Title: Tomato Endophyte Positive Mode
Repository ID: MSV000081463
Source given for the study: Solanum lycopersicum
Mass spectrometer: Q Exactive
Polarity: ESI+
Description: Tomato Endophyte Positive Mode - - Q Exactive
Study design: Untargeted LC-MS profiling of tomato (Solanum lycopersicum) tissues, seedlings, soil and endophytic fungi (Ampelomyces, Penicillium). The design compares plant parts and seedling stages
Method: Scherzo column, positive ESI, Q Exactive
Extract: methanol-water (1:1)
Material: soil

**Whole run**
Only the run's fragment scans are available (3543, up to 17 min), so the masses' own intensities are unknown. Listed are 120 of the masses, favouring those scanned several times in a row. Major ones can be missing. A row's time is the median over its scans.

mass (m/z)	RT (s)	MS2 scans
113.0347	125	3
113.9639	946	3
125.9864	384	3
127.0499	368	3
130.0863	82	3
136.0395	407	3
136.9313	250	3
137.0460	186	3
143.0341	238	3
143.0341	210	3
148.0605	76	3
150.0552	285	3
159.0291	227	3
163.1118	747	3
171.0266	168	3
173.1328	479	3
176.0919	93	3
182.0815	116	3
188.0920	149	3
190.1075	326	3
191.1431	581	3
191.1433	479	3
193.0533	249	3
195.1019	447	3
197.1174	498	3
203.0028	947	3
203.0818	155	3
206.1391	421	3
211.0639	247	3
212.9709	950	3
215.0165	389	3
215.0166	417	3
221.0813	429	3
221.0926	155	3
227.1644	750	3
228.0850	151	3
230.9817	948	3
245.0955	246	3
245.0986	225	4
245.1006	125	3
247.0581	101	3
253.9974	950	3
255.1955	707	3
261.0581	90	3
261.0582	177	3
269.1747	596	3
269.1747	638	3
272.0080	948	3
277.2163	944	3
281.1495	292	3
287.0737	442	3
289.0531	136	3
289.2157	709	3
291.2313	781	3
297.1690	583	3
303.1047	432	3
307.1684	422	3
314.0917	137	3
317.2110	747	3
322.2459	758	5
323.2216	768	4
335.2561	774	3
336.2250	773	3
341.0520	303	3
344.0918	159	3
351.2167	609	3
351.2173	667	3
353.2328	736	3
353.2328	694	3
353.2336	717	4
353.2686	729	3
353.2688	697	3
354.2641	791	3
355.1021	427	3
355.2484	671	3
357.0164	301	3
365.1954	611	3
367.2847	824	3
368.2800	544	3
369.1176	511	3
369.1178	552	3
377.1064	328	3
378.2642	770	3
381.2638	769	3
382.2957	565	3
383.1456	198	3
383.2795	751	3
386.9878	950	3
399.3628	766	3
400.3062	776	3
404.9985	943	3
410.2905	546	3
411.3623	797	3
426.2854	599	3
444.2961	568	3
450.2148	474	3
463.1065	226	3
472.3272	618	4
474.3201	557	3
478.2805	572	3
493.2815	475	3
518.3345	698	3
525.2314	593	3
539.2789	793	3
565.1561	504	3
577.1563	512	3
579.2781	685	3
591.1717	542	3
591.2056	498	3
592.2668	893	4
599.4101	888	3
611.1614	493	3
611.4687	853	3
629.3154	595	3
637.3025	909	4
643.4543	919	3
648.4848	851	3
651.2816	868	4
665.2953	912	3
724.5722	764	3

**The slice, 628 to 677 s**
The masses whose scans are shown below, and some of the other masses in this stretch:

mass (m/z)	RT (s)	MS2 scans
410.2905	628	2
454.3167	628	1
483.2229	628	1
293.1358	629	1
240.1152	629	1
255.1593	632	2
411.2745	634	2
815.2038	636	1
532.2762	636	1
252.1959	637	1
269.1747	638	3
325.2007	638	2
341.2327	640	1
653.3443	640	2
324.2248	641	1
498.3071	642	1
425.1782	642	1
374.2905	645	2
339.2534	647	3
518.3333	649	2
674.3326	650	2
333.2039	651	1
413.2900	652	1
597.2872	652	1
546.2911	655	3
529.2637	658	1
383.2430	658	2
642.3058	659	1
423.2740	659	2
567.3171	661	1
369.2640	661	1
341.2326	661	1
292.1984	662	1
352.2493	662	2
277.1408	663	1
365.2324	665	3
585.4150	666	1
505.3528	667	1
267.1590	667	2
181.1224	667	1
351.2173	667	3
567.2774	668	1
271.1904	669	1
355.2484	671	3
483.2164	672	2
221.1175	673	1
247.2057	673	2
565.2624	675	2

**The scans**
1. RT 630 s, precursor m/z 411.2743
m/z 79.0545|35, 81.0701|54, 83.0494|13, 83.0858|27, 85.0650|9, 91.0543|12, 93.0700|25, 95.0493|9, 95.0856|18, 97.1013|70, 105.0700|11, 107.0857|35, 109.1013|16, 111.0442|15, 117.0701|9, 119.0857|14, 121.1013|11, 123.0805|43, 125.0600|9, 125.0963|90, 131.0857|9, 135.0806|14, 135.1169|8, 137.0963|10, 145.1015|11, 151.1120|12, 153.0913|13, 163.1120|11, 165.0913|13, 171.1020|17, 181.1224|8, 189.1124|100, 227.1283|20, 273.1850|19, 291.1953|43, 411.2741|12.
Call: Tentative composition C23H39O6+.

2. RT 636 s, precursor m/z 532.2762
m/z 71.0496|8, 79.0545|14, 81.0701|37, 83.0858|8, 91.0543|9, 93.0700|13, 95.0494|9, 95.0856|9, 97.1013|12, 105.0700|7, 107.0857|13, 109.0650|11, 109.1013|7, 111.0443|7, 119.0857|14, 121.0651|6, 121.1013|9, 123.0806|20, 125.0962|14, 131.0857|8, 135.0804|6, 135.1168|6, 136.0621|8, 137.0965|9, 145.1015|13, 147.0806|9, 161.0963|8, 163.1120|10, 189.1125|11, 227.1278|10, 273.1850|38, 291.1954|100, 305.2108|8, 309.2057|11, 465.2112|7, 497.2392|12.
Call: Neutral losses: H2O + NH3 to 497.2392. Fragments with one fitting formula: 125.0962 C8H13O+, 123.0806 C8H11O+, 119.0857 C9H11+, 81.0701 C6H9+, 79.0545 C6H7+. Tentative formulas, best first: C25H42NO11+ 0.82. If right, neutral C25H38O11, [M+NH4]+. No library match.

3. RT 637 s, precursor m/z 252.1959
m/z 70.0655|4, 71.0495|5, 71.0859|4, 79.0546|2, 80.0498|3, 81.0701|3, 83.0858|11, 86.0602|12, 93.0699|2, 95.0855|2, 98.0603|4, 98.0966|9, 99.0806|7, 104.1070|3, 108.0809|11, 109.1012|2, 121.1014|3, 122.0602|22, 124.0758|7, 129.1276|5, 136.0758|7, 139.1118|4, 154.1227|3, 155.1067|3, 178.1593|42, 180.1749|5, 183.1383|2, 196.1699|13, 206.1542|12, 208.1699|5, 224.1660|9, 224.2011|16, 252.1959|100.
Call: Neutral losses: CO to 224.2011, C2H6O to 206.1542. Tentative composition C15H26NO2+.

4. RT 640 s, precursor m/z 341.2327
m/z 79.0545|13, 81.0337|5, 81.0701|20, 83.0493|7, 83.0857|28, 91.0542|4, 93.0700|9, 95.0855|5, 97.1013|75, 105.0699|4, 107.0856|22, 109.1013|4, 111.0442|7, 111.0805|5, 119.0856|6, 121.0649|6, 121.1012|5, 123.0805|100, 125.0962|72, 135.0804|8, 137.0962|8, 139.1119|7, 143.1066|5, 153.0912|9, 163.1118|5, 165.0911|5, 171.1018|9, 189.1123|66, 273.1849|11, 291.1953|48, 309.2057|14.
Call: Peaks explained: 123.0805 C8H11O+, 97.1013 C7H13+. Composition C19H33O5+; not identified further.

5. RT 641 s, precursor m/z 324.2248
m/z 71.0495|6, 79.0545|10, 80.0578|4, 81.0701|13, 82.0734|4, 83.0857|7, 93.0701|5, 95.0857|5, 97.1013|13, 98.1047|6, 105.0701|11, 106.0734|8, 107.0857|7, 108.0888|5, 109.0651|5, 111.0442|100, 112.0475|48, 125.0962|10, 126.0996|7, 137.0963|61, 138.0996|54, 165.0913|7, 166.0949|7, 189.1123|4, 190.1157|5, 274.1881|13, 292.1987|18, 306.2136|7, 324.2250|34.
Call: Neutral losses: CH4O to 292.1987. Fragments with one fitting formula: 111.0442 C6H7O2+, 105.0701 C8H9+, 97.1013 C7H13+, 81.0701 C6H9+, 79.0545 C6H7+. No confident formula. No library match.

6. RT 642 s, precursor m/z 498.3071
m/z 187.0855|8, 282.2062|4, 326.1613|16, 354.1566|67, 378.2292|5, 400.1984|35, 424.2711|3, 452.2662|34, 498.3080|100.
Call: Neutral losses: C2H6O to 452.2662. Tentative composition C26H44NO8+. Another ion of the same compound would help confirm this.

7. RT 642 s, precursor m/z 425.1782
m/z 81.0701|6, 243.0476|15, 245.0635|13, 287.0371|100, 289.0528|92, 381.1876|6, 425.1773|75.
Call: Peaks explained: 289.0528 C9H14NaO9+, 287.0371 C9H12NaO9+, 245.0635 C8H14NaO7+, 243.0476 C8H12NaO7+. Ion C19H30NaO9+, likely [M+Na]+ of C19H30O9; structure open.
Candidates for C19H30O9 [M+Na]+, with the chance of each:
C=CC(C)(CCC=C(C)C)OC1OC(COC(=O)CC(=O)O)C(O)C(O)C1O 49%
CC(C)=CCCC(C)=CCOC1OC(COC(=O)CC(=O)O)C(O)C(O)C1O 18%
something else 33%

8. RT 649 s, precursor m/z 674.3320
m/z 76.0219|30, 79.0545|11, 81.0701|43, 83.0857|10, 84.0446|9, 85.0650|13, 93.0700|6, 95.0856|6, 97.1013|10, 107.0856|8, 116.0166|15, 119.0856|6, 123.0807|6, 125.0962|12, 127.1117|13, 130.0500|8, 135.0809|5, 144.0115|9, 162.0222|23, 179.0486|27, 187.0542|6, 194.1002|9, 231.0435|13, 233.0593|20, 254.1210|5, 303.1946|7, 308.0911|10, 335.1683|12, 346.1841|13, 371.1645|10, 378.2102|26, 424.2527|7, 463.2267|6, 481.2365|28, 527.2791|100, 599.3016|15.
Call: Fragment formulas: 527.2791 C26H43N2O7S+, 81.0701 C6H9+. Ion C31H52N3O11S+, likely [M+H]+ of C31H51N3O11S; structure open. Class: Carboxylic acids and derivatives.

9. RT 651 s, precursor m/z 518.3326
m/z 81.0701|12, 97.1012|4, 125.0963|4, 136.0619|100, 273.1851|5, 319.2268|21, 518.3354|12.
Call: Fragments with one fitting formula: 136.0619 C5H6N5+, 81.0701 C6H9+. Often a marker: 136.0619 (protonated adenine); isomers are possible. No confident formula. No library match.

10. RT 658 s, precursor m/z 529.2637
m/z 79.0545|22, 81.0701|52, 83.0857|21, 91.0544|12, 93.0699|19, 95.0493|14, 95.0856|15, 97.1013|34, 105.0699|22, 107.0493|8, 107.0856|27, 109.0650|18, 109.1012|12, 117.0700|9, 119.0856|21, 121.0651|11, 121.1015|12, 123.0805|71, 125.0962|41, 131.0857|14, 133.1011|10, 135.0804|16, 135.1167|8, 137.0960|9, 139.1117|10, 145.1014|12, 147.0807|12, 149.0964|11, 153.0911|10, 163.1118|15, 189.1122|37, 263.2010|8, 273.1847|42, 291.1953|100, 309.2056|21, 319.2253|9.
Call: Composition C26H41O11+; not identified further.

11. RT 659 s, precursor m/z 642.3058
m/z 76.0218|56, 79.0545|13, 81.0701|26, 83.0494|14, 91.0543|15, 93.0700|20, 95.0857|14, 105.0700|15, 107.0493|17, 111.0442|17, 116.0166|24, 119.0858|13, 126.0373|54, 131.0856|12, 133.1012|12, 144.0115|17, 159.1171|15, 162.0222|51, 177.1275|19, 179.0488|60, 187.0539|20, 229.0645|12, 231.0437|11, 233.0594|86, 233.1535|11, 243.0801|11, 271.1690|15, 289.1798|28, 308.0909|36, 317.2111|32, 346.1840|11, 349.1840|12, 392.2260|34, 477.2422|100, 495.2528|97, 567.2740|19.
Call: Fragments: 495.2528 C25H39N2O6S+, 477.2422 C25H37N2O5S+, 126.0373 C6H8NS+, 76.0218 C2H6NS+. Ion C30H48N3O10S+, likely [M+H]+ of C30H47N3O10S; structure open. Class: Carboxylic acids and derivatives.
Candidates for C30H47N3O10S [M+H]+, with the chance of each:
prostaglandin A2-S-(R)-glutathione, CCCCCC(O)C=CC1C(SCC(NC(=O)CCC(N)C(=O)O)C(=O)NCC(=O)O)CC(=O)C1CC=CCCCC(=O)O 7%
prostaglandin J2-S-(S)-glutathione, CCCCCC(O)C=CC1C(=O)CC(SCC(NC(=O)CCC(N)C(=O)O)C(=O)NCC(=O)O)C1CC=CCCCC(=O)O 5%
something else 88%

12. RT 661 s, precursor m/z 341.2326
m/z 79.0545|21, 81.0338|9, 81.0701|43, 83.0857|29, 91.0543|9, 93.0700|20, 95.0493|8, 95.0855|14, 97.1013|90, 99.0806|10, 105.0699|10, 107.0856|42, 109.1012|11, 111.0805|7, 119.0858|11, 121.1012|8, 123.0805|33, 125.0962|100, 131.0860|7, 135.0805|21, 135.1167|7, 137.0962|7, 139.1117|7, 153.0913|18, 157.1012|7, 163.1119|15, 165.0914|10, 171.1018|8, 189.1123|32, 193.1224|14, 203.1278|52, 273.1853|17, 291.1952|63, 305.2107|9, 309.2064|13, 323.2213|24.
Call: Composition C19H33O5+; not identified further.

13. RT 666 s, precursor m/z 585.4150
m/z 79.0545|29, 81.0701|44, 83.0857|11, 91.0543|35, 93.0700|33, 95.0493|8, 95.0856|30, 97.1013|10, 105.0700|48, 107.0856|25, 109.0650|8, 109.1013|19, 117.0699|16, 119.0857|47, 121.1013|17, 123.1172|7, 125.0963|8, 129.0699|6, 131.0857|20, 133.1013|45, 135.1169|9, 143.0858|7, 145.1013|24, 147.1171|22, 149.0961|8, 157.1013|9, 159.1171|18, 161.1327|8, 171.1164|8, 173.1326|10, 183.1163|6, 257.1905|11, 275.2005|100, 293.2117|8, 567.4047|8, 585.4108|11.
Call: Composition C36H57O6+; not identified further.

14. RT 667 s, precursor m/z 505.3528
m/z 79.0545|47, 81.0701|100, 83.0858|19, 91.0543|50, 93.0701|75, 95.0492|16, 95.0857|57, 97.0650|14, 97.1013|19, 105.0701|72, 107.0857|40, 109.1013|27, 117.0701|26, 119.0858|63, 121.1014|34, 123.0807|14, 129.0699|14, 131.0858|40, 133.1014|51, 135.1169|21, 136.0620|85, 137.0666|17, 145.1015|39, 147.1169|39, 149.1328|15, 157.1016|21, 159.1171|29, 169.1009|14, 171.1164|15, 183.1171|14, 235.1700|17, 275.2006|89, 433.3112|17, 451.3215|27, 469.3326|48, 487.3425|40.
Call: Fragment formulas: 275.2006 C18H27O2+, 93.0701 C7H9+, 81.0701 C6H9+. Composition C30H49O6+; not identified further.

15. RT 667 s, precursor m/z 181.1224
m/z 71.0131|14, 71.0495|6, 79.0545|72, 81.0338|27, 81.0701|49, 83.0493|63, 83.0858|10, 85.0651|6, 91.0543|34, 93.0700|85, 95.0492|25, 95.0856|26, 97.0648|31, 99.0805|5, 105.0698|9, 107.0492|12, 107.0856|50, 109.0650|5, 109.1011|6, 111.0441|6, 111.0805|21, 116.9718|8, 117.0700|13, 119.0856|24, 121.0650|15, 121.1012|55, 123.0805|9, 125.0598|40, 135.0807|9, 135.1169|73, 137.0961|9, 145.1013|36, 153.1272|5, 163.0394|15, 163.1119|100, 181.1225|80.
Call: Composition C11H17O2+; not identified further.

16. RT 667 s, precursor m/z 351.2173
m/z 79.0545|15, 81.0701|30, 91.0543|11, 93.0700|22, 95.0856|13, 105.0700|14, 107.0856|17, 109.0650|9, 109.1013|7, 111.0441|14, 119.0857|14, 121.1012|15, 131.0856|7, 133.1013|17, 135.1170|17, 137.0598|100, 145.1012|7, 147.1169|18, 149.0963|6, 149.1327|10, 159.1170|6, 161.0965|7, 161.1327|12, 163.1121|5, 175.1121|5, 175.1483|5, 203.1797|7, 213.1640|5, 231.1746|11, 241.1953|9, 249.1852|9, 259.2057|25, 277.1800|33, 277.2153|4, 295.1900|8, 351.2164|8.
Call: Assigned ions: 277.1800 C17H25O3+, 259.2057 C18H27O+, 137.0598 C8H9O2+, 81.0701 C6H9+. Composition C20H31O5+; not identified further.

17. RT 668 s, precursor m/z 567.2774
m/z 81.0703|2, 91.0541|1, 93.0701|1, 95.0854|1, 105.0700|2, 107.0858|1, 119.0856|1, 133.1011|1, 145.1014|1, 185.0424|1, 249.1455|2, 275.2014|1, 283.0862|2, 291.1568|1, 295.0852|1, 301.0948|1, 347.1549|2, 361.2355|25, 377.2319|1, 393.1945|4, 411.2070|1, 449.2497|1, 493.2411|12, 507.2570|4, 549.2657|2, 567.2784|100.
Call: Fragments: 549.2657 C27H42NaO10+, 493.2411 C24H38NaO9+, 361.2355 C20H34NaO4+, 81.0703 C6H9+. Ion C27H44NaO11+, likely [M+Na]+ of C27H44O11; structure open.

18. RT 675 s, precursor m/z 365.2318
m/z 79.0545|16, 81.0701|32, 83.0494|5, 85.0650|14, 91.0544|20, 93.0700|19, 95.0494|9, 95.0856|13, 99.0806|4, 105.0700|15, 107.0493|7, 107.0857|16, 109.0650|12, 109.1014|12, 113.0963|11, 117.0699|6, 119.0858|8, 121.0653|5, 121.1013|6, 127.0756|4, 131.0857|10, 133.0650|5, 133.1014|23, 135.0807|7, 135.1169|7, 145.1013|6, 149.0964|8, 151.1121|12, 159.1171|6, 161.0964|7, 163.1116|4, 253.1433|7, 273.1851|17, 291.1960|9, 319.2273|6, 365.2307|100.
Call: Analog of 7-hydroxy-1,4a-dimethyl-9-oxo-7-propan-2-yl-2,3,4,4b,5,6,10,10a-octahydrophenanthrene-1-carboxylic acid (CC(C)C1(O)C=C2C(=O)CC3C(C)(C(=O)O)CCCC3(C)C2CC1); mass difference +30.0106, +CH2O. Likely C21H32O5, observed as [M+H]+. Treat the relationship as a lead only.

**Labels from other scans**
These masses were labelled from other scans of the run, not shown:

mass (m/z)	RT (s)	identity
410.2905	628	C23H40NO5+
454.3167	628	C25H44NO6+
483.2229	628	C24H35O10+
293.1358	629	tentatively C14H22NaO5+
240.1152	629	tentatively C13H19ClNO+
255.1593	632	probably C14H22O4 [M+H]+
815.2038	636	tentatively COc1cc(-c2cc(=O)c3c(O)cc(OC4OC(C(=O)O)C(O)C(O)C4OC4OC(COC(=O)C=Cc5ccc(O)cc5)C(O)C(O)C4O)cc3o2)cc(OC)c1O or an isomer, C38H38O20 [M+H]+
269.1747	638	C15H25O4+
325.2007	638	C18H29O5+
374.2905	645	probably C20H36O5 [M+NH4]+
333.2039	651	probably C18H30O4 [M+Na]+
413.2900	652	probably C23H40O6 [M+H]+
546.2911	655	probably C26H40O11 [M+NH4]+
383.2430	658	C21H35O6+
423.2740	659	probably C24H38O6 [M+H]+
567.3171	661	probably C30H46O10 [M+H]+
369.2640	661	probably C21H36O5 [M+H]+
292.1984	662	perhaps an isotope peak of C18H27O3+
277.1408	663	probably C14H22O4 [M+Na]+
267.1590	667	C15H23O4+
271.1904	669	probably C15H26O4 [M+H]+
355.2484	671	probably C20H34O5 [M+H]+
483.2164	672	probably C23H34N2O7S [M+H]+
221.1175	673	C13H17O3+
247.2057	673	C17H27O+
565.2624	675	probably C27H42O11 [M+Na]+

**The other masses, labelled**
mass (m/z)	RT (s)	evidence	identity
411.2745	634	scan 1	tentatively C23H39O6+
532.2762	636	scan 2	unknown
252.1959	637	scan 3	tentatively C15H26NO2+
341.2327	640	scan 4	C19H33O5+
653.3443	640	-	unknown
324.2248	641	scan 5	unknown
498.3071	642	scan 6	tentatively C26H44NO8+
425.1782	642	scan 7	probably C19H30O9 [M+Na]+
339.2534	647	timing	probably [M+H-H2O]+ of the molecule that gives 374.2905 (C20H36O5)
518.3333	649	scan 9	unknown
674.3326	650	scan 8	probably C31H51N3O11S [M+H]+
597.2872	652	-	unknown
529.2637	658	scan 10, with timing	probably [M+H]+ of the molecule that gives 546.2911 (C26H40O11)
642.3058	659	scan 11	probably C30H47N3O10S [M+H]+
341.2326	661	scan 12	C19H33O5+
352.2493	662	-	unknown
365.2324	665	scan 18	probably C21H32O5 [M+H]+
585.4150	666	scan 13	C36H57O6+
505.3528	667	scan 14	C30H49O6+
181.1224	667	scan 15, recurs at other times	C11H17O2+ (perhaps background, or a peak's tail)
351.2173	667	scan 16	C20H31O5+
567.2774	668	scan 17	probably C27H44O11 [M+Na]+

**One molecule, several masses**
- At 645 s, 2 masses probably come from one molecule, C20H36O5: 374.2905 [M+NH4]+ and 339.2534 [M+H-H2O]+.
- At 655 s, 2 masses probably come from one molecule, C26H40O11: 546.2911 [M+NH4]+ and 529.2637 [M+H]+.